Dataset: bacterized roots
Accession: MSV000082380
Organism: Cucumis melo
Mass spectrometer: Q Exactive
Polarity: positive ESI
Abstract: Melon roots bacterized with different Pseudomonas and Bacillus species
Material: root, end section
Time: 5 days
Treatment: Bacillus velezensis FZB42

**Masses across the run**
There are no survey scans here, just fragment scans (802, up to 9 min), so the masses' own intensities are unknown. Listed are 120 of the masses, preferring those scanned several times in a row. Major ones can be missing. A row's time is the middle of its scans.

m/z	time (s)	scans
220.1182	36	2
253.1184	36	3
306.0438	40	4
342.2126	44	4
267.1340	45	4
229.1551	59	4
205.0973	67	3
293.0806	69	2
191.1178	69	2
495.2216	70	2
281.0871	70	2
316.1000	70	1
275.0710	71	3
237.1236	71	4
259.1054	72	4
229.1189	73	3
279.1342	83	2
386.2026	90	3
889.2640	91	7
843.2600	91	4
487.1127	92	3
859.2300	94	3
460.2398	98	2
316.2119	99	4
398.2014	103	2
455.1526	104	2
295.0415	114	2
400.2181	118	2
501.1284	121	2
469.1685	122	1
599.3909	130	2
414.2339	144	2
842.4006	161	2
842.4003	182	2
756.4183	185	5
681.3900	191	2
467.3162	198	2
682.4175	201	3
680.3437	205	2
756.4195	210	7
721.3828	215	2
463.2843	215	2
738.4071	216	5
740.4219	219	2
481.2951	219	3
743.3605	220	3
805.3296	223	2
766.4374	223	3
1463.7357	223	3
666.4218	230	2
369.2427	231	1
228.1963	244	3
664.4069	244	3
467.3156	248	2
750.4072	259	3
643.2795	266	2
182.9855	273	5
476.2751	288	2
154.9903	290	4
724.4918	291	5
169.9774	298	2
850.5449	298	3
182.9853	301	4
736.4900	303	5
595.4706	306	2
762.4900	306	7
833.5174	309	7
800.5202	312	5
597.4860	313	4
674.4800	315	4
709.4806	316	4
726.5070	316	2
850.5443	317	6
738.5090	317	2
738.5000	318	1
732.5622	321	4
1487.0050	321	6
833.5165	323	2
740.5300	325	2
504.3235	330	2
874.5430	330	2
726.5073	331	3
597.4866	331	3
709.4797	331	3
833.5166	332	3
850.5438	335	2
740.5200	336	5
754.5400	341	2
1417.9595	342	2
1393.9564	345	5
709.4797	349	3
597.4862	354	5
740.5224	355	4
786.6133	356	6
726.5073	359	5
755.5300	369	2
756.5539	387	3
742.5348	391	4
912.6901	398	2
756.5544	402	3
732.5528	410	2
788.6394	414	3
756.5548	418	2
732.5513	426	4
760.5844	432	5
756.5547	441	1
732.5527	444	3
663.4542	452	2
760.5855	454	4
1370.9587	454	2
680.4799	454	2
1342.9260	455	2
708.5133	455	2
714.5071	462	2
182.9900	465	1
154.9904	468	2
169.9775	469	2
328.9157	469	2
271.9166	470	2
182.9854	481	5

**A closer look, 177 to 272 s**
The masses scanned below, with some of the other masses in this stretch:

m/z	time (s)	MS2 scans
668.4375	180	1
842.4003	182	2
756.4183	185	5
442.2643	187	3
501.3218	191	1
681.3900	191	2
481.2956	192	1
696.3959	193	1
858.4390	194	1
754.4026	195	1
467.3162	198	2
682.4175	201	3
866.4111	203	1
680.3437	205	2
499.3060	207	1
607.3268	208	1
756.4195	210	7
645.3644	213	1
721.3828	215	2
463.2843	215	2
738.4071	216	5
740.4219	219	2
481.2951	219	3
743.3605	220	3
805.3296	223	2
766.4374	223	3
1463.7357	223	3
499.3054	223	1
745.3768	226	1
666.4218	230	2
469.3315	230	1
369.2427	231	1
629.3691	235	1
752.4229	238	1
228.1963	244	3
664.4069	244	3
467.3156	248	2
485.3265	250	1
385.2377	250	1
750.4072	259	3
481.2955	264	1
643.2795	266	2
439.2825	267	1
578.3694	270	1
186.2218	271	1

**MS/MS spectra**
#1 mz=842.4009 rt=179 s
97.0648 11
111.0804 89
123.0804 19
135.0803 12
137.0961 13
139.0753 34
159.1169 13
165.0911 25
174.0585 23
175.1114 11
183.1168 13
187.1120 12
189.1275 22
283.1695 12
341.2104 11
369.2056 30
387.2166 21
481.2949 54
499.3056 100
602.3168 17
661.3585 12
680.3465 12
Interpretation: Tentative composition C41H64NO15S+.
Annotated peaks: m/z 680.3465 C35H54NO10S+; m/z 499.3056 C30H43O6+; m/z 481.2949 C30H41O5+; m/z 387.2166 C23H31O5+; m/z 369.2056 C23H29O4+; m/z 341.2104 C22H29O3+; m/z 283.1695 C19H23O2+; m/z 189.1275 C13H17O+; m/z 187.1120 C13H15O+; m/z 183.1168 C14H15+; m/z 175.1114 C12H15O+; m/z 174.0585 C7H12NO2S+; m/z 165.0911 C10H13O2+; m/z 159.1169 C12H15+; m/z 139.0753 C8H11O2+; m/z 137.0961 C9H13O+; m/z 135.0803 C9H11O+; m/z 123.0804 C8H11O+; m/z 111.0804 C7H11O+; m/z 97.0648 C6H9O+

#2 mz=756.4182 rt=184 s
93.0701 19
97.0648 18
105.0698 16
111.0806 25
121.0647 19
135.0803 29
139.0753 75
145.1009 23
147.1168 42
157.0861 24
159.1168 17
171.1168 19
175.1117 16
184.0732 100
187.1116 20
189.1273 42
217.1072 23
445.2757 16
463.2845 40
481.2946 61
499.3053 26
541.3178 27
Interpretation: Small ions: 171.1168 C13H15+, 159.1168 C12H15+, 147.1168 C11H15+, 145.1009 C11H13+, 105.0698 C8H9+, 93.0701 C7H9+.

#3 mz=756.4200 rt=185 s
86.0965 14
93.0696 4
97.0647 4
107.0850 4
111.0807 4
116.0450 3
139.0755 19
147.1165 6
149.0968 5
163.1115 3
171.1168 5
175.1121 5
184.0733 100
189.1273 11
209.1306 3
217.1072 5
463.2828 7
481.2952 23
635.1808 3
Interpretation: Small ions: 147.1165 C11H15+, 86.0965 C5H12N+.

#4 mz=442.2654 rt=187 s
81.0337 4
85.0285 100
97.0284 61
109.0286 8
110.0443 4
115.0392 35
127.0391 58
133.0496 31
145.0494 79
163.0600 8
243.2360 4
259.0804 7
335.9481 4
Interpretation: [M+NH4]+ of C19H36O10: CCCCCCCCOC1OC(COC2OCC(O)C(O)C2O)C(O)C(O)C1O, or an isomer much like it. Class: Fatty Acyls.
Annotated peaks: m/z 163.0600 C6H11O5+; m/z 145.0494 C6H9O4+; m/z 133.0496 C5H9O4+; m/z 127.0391 C6H7O3+; m/z 115.0392 C5H7O3+; m/z 109.0286 C6H5O2+; m/z 97.0284 C5H5O2+; m/z 85.0285 C4H5O2+; m/z 81.0337 C5H5O+
Candidates for C19H36O10 [M+NH4]+, with the chance of each: CCCCCCCCOC1OC(COC2OCC(O)C(O)C2O)C(O)C(O)C1O 14%; none of these 86%

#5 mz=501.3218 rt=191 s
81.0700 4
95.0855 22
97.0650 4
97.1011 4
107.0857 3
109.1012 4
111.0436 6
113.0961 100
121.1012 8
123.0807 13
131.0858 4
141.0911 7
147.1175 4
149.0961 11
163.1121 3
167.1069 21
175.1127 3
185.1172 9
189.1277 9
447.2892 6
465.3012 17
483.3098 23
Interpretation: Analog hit: Cucurbitacin IIb | CC(C)(O)CCC(=O)C(C)(O)C1C(O)CC2(C)C3CC=C4C(CC(O)C(O)C4(C)C)C3(C)C(=O)CC12C | [M+H-H2O]+ | delta -2.0157 | -H2. Ion formula C30H45O6+. Treat the relationship as a lead only.
Annotated peaks: m/z 483.3098 C30H43O5+ (loss of H2O); m/z 465.3012 C30H41O4+ (loss of 2 H2O); m/z 447.2892 C30H39O3+ (loss of 3 H2O); m/z 189.1277 C13H17O+; m/z 185.1172 C10H17O3+; m/z 175.1127 C12H15O+; m/z 167.1069 C10H15O2+; m/z 163.1121 C11H15O+; m/z 149.0961 C10H13O+; m/z 141.0911 C8H13O2+; m/z 131.0858 C10H11+; m/z 123.0807 C8H11O+; m/z 121.1012 C9H13+; m/z 113.0961 C7H13O+; m/z 111.0436 C6H7O2+; m/z 109.1012 C8H13+; m/z 107.0857 C8H11+; m/z 97.0650 C6H9O+; m/z 95.0855 C7H11+

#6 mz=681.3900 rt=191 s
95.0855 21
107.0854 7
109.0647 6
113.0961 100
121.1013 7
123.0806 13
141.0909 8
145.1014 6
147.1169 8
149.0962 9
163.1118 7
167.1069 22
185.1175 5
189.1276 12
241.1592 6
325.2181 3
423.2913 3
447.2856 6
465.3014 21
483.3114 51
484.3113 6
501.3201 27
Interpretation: Tentatively CC(C)(O)CCC(=O)C(C)(O)C1C(O)CC2(C)C3CC=C4C(CC(OC5OC(CO)C(O)C(O)C5O)C(=O)C4(C)C)C3(C)C(=O)CC12C or a related isomer (C36H56O12, [M+H]+). Class: Steroids and steroid derivatives.
Annotated peaks: m/z 501.3201 C30H45O6+; m/z 483.3114 C30H43O5+; m/z 241.1592 C17H21O+; m/z 189.1276 C13H17O+; m/z 185.1175 C10H17O3+; m/z 167.1069 C10H15O2+; m/z 163.1118 C11H15O+; m/z 149.0962 C10H13O+; m/z 147.1169 C11H15+; m/z 145.1014 C11H13+; m/z 141.0909 C8H13O2+; m/z 123.0806 C8H11O+; m/z 121.1013 C9H13+; m/z 113.0961 C7H13O+; m/z 109.0647 C7H9O+; m/z 107.0854 C8H11+; m/z 95.0855 C7H11+

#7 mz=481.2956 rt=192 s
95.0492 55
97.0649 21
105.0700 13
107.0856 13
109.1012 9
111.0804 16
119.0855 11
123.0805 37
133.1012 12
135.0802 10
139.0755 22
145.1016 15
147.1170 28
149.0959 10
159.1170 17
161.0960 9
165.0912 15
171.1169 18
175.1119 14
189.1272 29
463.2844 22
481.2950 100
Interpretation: Ion formula C30H41O5+; adduct and structure open. Class: Steroids and steroid derivatives. May be an in-source fragment.
Annotated peaks: m/z 481.2950 precursor; m/z 463.2844 C30H39O4+ (loss of H2O); m/z 189.1272 C13H17O+; m/z 175.1119 C12H15O+; m/z 171.1169 C13H15+; m/z 165.0912 C10H13O2+; m/z 161.0960 C11H13O+; m/z 159.1170 C12H15+; m/z 149.0959 C10H13O+; m/z 147.1170 C11H15+; m/z 145.1016 C11H13+; m/z 139.0755 C8H11O2+; m/z 135.0802 C9H11O+; m/z 133.1012 C10H13+; m/z 123.0805 C8H11O+; m/z 119.0855 C9H11+; m/z 111.0804 C7H11O+; m/z 109.1012 C8H13+; m/z 107.0856 C8H11+; m/z 105.0700 C8H9+; m/z 97.0649 C6H9O+; m/z 95.0492 C6H7O+

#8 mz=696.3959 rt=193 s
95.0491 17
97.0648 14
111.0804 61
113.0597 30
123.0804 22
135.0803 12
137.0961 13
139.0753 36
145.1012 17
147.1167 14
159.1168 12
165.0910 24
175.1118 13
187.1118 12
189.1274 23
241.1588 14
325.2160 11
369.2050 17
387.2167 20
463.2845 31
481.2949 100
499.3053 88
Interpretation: Formula C36H54O12, ion [M+NH4]+. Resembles arvenin III (CC(C)(O)C=CC(=O)C(C)(O)C1C(O)CC2(C)C3CC=C4C(CC(OC5OC(CO)C(O)C(O)C5O)C(=O)C4(C)C)C3(C)C(=O)CC12C) but not peak for peak; possibly an isomer. Belongs to Lipids and lipid-like molecules > Steroids and steroid derivatives.
Annotated peaks: m/z 499.3053 C30H43O6+; m/z 387.2167 C23H31O5+; m/z 369.2050 C23H29O4+; m/z 241.1588 C17H21O+; m/z 189.1274 C13H17O+; m/z 187.1118 C13H15O+; m/z 175.1118 C12H15O+; m/z 159.1168 C12H15+; m/z 147.1167 C11H15+; m/z 145.1012 C11H13+; m/z 139.0753 C8H11O2+; m/z 137.0961 C9H13O+; m/z 135.0803 C9H11O+; m/z 123.0804 C8H11O+; m/z 113.0597 C6H9O2+; m/z 111.0804 C7H11O+; m/z 97.0648 C6H9O+; m/z 95.0491 C6H7O+

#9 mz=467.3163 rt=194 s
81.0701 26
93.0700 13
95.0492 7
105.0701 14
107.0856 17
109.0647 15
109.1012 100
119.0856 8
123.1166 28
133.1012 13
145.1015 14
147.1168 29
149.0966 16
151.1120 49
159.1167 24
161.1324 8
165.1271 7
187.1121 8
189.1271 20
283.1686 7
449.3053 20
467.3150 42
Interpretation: Ion formula C30H43O4+; adduct and structure open.
Annotated peaks: m/z 467.3150 precursor; m/z 449.3053 C30H41O3+ (loss of H2O); m/z 283.1686 C19H23O2+; m/z 189.1271 C13H17O+; m/z 187.1121 C13H15O+; m/z 165.1271 C11H17O+; m/z 161.1324 C12H17+; m/z 159.1167 C12H15+; m/z 151.1120 C10H15O+; m/z 149.0966 C10H13O+; m/z 147.1168 C11H15+; m/z 145.1015 C11H13+; m/z 133.1012 C10H13+; m/z 123.1166 C9H15+; m/z 119.0856 C9H11+; m/z 109.1012 C8H13+; m/z 109.0647 C7H9O+; m/z 107.0856 C8H11+; m/z 105.0701 C8H9+; m/z 95.0492 C6H7O+; m/z 93.0700 C7H9+; m/z 81.0701 C6H9+

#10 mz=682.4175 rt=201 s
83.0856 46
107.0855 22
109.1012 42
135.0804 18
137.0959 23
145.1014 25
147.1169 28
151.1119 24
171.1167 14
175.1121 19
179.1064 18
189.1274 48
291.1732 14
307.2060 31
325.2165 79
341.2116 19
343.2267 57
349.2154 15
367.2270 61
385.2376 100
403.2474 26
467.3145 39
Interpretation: Ion C36H60NO11+, likely [M+NH4]+ of C36H56O11; structure open. Class: Steroids and steroid derivatives.
Annotated peaks: m/z 403.2474 C24H35O5+; m/z 385.2376 C24H33O4+; m/z 367.2270 C24H31O3+; m/z 349.2154 C24H29O2+; m/z 343.2267 C22H31O3+; m/z 341.2116 C22H29O3+; m/z 325.2165 C22H29O2+; m/z 307.2060 C22H27O+; m/z 291.1732 C21H23O+; m/z 189.1274 C13H17O+; m/z 179.1064 C11H15O2+; m/z 175.1121 C12H15O+; m/z 171.1167 C13H15+; m/z 151.1119 C10H15O+; m/z 147.1169 C11H15+; m/z 145.1014 C11H13+; m/z 137.0959 C9H13O+; m/z 135.0804 C9H11O+; m/z 109.1012 C8H13+; m/z 107.0855 C8H11+; m/z 83.0856 C6H11+

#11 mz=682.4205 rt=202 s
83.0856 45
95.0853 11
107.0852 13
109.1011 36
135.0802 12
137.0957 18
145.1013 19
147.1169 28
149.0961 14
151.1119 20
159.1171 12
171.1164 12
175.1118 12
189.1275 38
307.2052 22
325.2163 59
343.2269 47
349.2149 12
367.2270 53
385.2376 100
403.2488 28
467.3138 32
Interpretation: Ion C36H60NO11+, likely [M+NH4]+ of C36H56O11; structure open. This scan alone may not settle the call.
Annotated peaks: m/z 403.2488 C24H35O5+; m/z 385.2376 C24H33O4+; m/z 367.2270 C24H31O3+; m/z 349.2149 C24H29O2+; m/z 343.2269 C22H31O3+; m/z 325.2163 C22H29O2+; m/z 307.2052 C22H27O+; m/z 189.1275 C13H17O+; m/z 175.1118 C12H15O+; m/z 171.1164 C13H15+; m/z 159.1171 C12H15+; m/z 151.1119 C10H15O+; m/z 149.0961 C10H13O+; m/z 147.1169 C11H15+; m/z 145.1013 C11H13+; m/z 137.0957 C9H13O+; m/z 135.0802 C9H11O+; m/z 109.1011 C8H13+; m/z 107.0852 C8H11+; m/z 95.0853 C7H11+; m/z 83.0856 C6H11+

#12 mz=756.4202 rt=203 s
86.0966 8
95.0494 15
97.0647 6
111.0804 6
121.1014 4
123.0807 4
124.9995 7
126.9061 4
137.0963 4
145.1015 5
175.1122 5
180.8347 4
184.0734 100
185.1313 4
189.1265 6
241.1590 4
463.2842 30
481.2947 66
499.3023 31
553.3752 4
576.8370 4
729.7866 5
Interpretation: Small ions: 95.0494 C6H7O+, 86.0966 C5H12N+.

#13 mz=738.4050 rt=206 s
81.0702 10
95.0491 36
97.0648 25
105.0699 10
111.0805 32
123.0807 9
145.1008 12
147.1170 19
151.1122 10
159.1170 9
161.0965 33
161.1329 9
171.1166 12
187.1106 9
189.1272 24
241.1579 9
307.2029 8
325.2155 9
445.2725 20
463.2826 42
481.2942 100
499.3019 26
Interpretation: Ion formula C38H60NO13+; adduct and structure open. Class: Steroids and steroid derivatives.
Annotated peaks: m/z 481.2942 C30H41O5+; m/z 325.2155 C22H29O2+; m/z 241.1579 C17H21O+; m/z 189.1272 C13H17O+; m/z 187.1106 C13H15O+; m/z 171.1166 C13H15+; m/z 161.1329 C12H17+; m/z 161.0965 C11H13O+; m/z 159.1170 C12H15+; m/z 151.1122 C10H15O+; m/z 147.1170 C11H15+; m/z 145.1008 C11H13+; m/z 123.0807 C8H11O+; m/z 111.0805 C7H11O+; m/z 105.0699 C8H9+; m/z 97.0648 C6H9O+; m/z 95.0491 C6H7O+; m/z 81.0702 C6H9+

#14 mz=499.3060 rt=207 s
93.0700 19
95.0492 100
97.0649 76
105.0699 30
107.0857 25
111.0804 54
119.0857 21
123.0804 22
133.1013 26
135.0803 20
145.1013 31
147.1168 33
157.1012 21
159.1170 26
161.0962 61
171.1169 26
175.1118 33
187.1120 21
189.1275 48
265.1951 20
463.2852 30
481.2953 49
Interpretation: Ion formula C30H43O6+; adduct and structure open. Class: Steroids and steroid derivatives.
Annotated peaks: m/z 481.2953 C30H41O5+ (loss of H2O); m/z 463.2852 C30H39O4+ (loss of 2 H2O); m/z 265.1951 C20H25+; m/z 189.1275 C13H17O+; m/z 187.1120 C13H15O+; m/z 175.1118 C12H15O+; m/z 171.1169 C13H15+; m/z 161.0962 C11H13O+; m/z 159.1170 C12H15+; m/z 157.1012 C12H13+; m/z 147.1168 C11H15+; m/z 145.1013 C11H13+; m/z 135.0803 C9H11O+; m/z 133.1013 C10H13+; m/z 123.0804 C8H11O+; m/z 119.0857 C9H11+; m/z 111.0804 C7H11O+; m/z 107.0857 C8H11+; m/z 105.0699 C8H9+; m/z 97.0649 C6H9O+; m/z 95.0492 C6H7O+; m/z 93.0700 C7H9+

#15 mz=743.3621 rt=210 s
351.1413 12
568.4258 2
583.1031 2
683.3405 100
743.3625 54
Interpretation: Ion C38H56NaO13+, likely [M+Na]+ of C38H56O13; structure open. Class: Steroids and steroid derivatives.
Annotated peaks: m/z 743.3625 precursor; m/z 683.3405 C36H52NaO11+ (loss of C2H4O2); m/z 351.1413 C16H24NaO7+
Candidates for C38H56O13 [M+Na]+, with the chance of each: Cucurbitacin B 2-O-beta-D-glucoside, CC(=O)OC(C)(C)C=CC(=O)C(C)(O)C1C(O)CC2(C)C3CC=C4C(CC(OC5OC(CO)C(O)C(O)C5O)C(=O)C4(C)C)C3(C)C(=O)CC12C 21%; CC(=O)OC(C)(C)C=CC(=O)C(C)(O)C1C(OC2OC(CO)C(O)C(O)C2O)CC2(C)C3CC=C4C(CC(O)C(=O)C4(C)C)C3(C)C(=O)CC12C 4%; CC(=O)OC(C)(C)C=CC(=O)C(C)(O)C1C(O)CC2(C)C3CC=C4C(CC5OC6OC(CO)C(O)C(O)C6OC5(O)C4(C)C)C3(C)C(=O)CC12C 3%; none of these 72%

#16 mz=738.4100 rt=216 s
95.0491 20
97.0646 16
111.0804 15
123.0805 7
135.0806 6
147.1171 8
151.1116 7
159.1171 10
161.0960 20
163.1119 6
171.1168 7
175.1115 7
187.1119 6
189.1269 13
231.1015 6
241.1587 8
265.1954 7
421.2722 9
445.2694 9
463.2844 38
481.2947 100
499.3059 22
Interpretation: Appears at about the same time as scan 15, and the two masses fit one molecule, C38H56O13, as [M+Na]+ there and [M+NH4]+ here. Level 3: C38H56O13 | [M+NH4]+ | Cucurbitacin B 2-O-beta-D-glucoside or isomer | CC(=O)OC(C)(C)C=CC(=O)C(C)(O)C1C(O)CC2(C)C3CC=C4C(CC(OC5OC(CO)C(O)C(O)C5O)C(=O)C4(C)C)C3(C)C(=O)CC12C. Class: Steroids and steroid derivatives.
Annotated peaks: m/z 481.2947 C30H41O5+; m/z 421.2722 C28H37O3+; m/z 265.1954 C20H25+; m/z 241.1587 C17H21O+; m/z 231.1015 C14H15O3+; m/z 189.1269 C13H17O+; m/z 187.1119 C13H15O+; m/z 175.1115 C12H15O+; m/z 171.1168 C13H15+; m/z 163.1119 C11H15O+; m/z 161.0960 C11H13O+; m/z 159.1171 C12H15+; m/z 151.1116 C10H15O+; m/z 147.1171 C11H15+; m/z 135.0806 C9H11O+; m/z 123.0805 C8H11O+; m/z 111.0804 C7H11O+; m/z 97.0646 C6H9O+; m/z 95.0491 C6H7O+

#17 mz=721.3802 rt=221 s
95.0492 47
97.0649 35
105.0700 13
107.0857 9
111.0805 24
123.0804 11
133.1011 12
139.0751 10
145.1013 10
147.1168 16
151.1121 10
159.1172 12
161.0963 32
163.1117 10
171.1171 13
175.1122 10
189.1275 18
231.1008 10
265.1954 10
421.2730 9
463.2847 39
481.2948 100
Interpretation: Elutes with scan 16, and the two masses fit one molecule, C38H56O13, as [M+NH4]+ there and [M+H]+ here. C38H56O13, seen as [M+H]+. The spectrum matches Cucurbitacin B 2-O-beta-D-glucoside, CC(=O)OC(C)(C)C=CC(=O)C(C)(O)C1C(O)CC2(C)C3CC=C4C(CC(OC5OC(CO)C(O)C(O)C5O)C(=O)C4(C)C)C3(C)C(=O)CC12C (MSI level 2). A positional isomer or stereoisomer could give the same spectrum. Belongs to Lipids and lipid-like molecules > Steroids and steroid derivatives.
Annotated peaks: m/z 481.2948 C30H41O5+; m/z 463.2847 C30H39O4+; m/z 421.2730 C28H37O3+; m/z 265.1954 C20H25+; m/z 231.1008 C14H15O3+; m/z 189.1275 C13H17O+; m/z 175.1122 C12H15O+; m/z 171.1171 C13H15+; m/z 163.1117 C11H15O+; m/z 161.0963 C11H13O+; m/z 159.1172 C12H15+; m/z 151.1121 C10H15O+; m/z 147.1168 C11H15+; m/z 145.1013 C11H13+; m/z 139.0751 C8H11O2+; m/z 133.1011 C10H13+; m/z 123.0804 C8H11O+; m/z 111.0805 C7H11O+; m/z 107.0857 C8H11+; m/z 105.0700 C8H9+; m/z 97.0649 C6H9O+; m/z 95.0492 C6H7O+

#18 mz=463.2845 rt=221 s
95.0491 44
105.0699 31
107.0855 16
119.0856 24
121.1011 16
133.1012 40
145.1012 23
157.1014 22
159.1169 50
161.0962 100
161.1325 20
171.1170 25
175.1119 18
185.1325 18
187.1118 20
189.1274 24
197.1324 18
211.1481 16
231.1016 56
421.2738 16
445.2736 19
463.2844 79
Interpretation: Ion formula C30H39O4+; adduct and structure open.
Annotated peaks: m/z 463.2844 precursor; m/z 445.2736 C30H37O3+ (loss of H2O); m/z 421.2738 C28H37O3+ (loss of C2H2O); m/z 231.1016 C14H15O3+; m/z 211.1481 C16H19+; m/z 197.1324 C15H17+; m/z 189.1274 C13H17O+; m/z 187.1118 C13H15O+; m/z 185.1325 C14H17+; m/z 175.1119 C12H15O+; m/z 171.1170 C13H15+; m/z 161.1325 C12H17+; m/z 161.0962 C11H13O+; m/z 159.1169 C12H15+; m/z 157.1014 C12H13+; m/z 145.1012 C11H13+; m/z 133.1012 C10H13+; m/z 121.1011 C9H13+; m/z 119.0856 C9H11+; m/z 107.0855 C8H11+; m/z 105.0699 C8H9+; m/z 95.0491 C6H7O+

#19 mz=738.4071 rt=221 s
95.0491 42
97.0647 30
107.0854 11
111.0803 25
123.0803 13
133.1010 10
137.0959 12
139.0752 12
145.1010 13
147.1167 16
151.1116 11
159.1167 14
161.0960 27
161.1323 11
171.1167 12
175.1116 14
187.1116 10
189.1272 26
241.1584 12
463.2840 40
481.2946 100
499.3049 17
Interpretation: Elutes with scan 17, and together they fit one molecule, C38H56O13, as [M+H]+ there and [M+NH4]+ here. Cucurbitacin B 2-O-beta-D-glucoside, C38H56O13, [M+NH4]+, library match (level 2). SMILES CC(=O)OC(C)(C)C=CC(=O)C(C)(O)C1C(O)CC2(C)C3CC=C4C(CC(OC5OC(CO)C(O)C(O)C5O)C(=O)C4(C)C)C3(C)C(=O)CC12C A positional isomer or stereoisomer could give the same spectrum. Class: Steroids and steroid derivatives.
Annotated peaks: m/z 481.2946 C30H41O5+; m/z 241.1584 C17H21O+; m/z 189.1272 C13H17O+; m/z 187.1116 C13H15O+; m/z 175.1116 C12H15O+; m/z 171.1167 C13H15+; m/z 161.1323 C12H17+; m/z 161.0960 C11H13O+; m/z 159.1167 C12H15+; m/z 151.1116 C10H15O+; m/z 147.1167 C11H15+; m/z 145.1010 C11H13+; m/z 139.0752 C8H11O2+; m/z 137.0959 C9H13O+; m/z 133.1010 C10H13+; m/z 123.0803 C8H11O+; m/z 111.0803 C7H11O+; m/z 107.0854 C8H11+; m/z 97.0647 C6H9O+; m/z 95.0491 C6H7O+

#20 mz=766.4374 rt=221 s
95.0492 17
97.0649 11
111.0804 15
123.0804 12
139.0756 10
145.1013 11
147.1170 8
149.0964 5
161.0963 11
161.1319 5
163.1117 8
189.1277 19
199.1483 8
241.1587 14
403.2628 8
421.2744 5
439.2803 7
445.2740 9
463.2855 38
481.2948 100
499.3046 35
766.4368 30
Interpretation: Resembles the [M+NH4]+ spectrum of Cucurbitacin B 2-O-beta-D-glucoside (CC(=O)OC(C)(C)C=CC(=O)C(C)(O)C1C(O)CC2(C)C3CC=C4C(CC(OC5OC(CO)C(O)C(O)C5O)C(=O)C4(C)C)C3(C)C(=O)CC12C, m/z 738.4059); the precursor differs by +C2H4. So [M+NH4]+ of C40H60O13. Treat the relationship as a lead only.
Annotated peaks: m/z 766.4368 precursor; m/z 499.3046 C30H43O6+; m/z 481.2948 C30H41O5+; m/z 421.2744 C28H37O3+; m/z 241.1587 C17H21O+; m/z 199.1483 C15H19+; m/z 189.1277 C13H17O+; m/z 163.1117 C11H15O+; m/z 161.1319 C12H17+; m/z 161.0963 C11H13O+; m/z 149.0964 C10H13O+; m/z 147.1170 C11H15+; m/z 145.1013 C11H13+; m/z 139.0756 C8H11O2+; m/z 123.0804 C8H11O+; m/z 111.0804 C7H11O+; m/z 97.0649 C6H9O+; m/z 95.0492 C6H7O+

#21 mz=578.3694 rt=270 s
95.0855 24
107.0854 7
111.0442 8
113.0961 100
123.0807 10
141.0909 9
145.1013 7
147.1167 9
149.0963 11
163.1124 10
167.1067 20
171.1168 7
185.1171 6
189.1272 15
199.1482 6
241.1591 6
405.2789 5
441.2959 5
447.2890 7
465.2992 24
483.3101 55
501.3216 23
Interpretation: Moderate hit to Dihydrocucurbitacin b, CC(=O)OC(C)(C)CCC(=O)C(C)(O)C1C(O)CC2(C)C3CC=C4C(CC(O)C(=O)C4(C)C)C3(C)C(=O)CC12C; C32H48O8 as [M+NH4]+. The formula is firmer than the structure. Compound class: Lipids and lipid-like molecules > Steroids and steroid derivatives.
Annotated peaks: m/z 501.3216 C30H45O6+ (loss of C2H7NO2); m/z 483.3101 C30H43O5+; m/z 465.2992 C30H41O4+; m/z 447.2890 C30H39O3+; m/z 199.1482 C15H19+; m/z 189.1272 C13H17O+; m/z 185.1171 C10H17O3+; m/z 171.1168 C13H15+; m/z 167.1067 C10H15O2+; m/z 163.1124 C11H15O+; m/z 149.0963 C10H13O+; m/z 147.1167 C11H15+; m/z 145.1013 C11H13+; m/z 141.0909 C8H13O2+; m/z 123.0807 C8H11O+; m/z 113.0961 C7H13O+; m/z 111.0442 C6H7O2+; m/z 107.0854 C8H11+; m/z 95.0855 C7H11+

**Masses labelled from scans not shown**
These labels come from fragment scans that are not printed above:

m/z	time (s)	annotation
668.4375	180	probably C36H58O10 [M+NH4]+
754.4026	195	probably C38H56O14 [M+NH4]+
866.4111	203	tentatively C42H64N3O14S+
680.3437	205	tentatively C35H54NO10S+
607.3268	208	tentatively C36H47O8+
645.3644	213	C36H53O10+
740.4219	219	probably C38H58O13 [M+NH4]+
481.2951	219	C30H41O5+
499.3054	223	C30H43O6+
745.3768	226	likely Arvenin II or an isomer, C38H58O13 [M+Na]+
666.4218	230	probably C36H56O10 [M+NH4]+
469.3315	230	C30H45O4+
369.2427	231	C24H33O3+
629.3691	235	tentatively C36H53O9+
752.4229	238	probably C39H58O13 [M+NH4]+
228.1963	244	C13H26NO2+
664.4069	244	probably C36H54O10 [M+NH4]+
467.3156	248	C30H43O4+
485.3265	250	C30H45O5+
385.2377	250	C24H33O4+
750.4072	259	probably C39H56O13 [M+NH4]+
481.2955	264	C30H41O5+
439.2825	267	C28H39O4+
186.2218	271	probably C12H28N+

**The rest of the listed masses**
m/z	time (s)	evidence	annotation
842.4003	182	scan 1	tentatively C41H64NO15S+
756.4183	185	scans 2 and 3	unknown
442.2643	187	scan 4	CCCCCCCCOC1OC(COC2OCC(O)C(O)C2O)C(O)C(O)C1O or an isomer, C19H36O10 [M+NH4]+
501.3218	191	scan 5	C30H45O6+
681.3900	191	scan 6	tentatively CC(C)(O)CCC(=O)C(C)(O)C1C(O)CC2(C)C3CC=C4C(CC(OC5OC(CO)C(O)C(O)C5O)C(=O)C4(C)C)C3(C)C(=O)CC12C or an isomer, C36H56O12 [M+H]+
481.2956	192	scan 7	C30H41O5+
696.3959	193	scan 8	tentatively arvenin III or an isomer, C36H54O12 [M+NH4]+
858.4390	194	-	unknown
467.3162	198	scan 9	C30H43O4+
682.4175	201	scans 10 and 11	probably C36H56O11 [M+NH4]+
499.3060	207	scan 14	C30H43O6+
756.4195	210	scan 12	unknown
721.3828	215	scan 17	putatively Cucurbitacin B 2-O-beta-D-glucoside or an isomer, C38H56O13 [M+H]+
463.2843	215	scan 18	C30H39O4+
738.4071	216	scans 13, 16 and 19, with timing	probably [M+NH4]+ of the molecule that gives 721.3828 (putatively Cucurbitacin B 2-O-beta-D-glucoside or an isomer)
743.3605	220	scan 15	probably C38H56O13 [M+Na]+
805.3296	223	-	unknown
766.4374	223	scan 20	probably C40H60O13 [M+NH4]+
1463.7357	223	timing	probably [2M+Na]+ of the molecule that gives 743.3605 (C38H56O13)
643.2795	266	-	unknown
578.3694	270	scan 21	tentatively Dihydrocucurbitacin b or an isomer, C32H48O8 [M+NH4]+

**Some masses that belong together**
- At 215 s, 2 masses probably come from one molecule, putatively Cucurbitacin B 2-O-beta-D-glucoside or an isomer (C38H56O13): 721.3828 [M+H]+ and 738.4071 [M+NH4]+.
- At 220 s, 2 masses probably come from one molecule, C38H56O13: 743.3605 [M+Na]+ and 1463.7357 [2M+Na]+.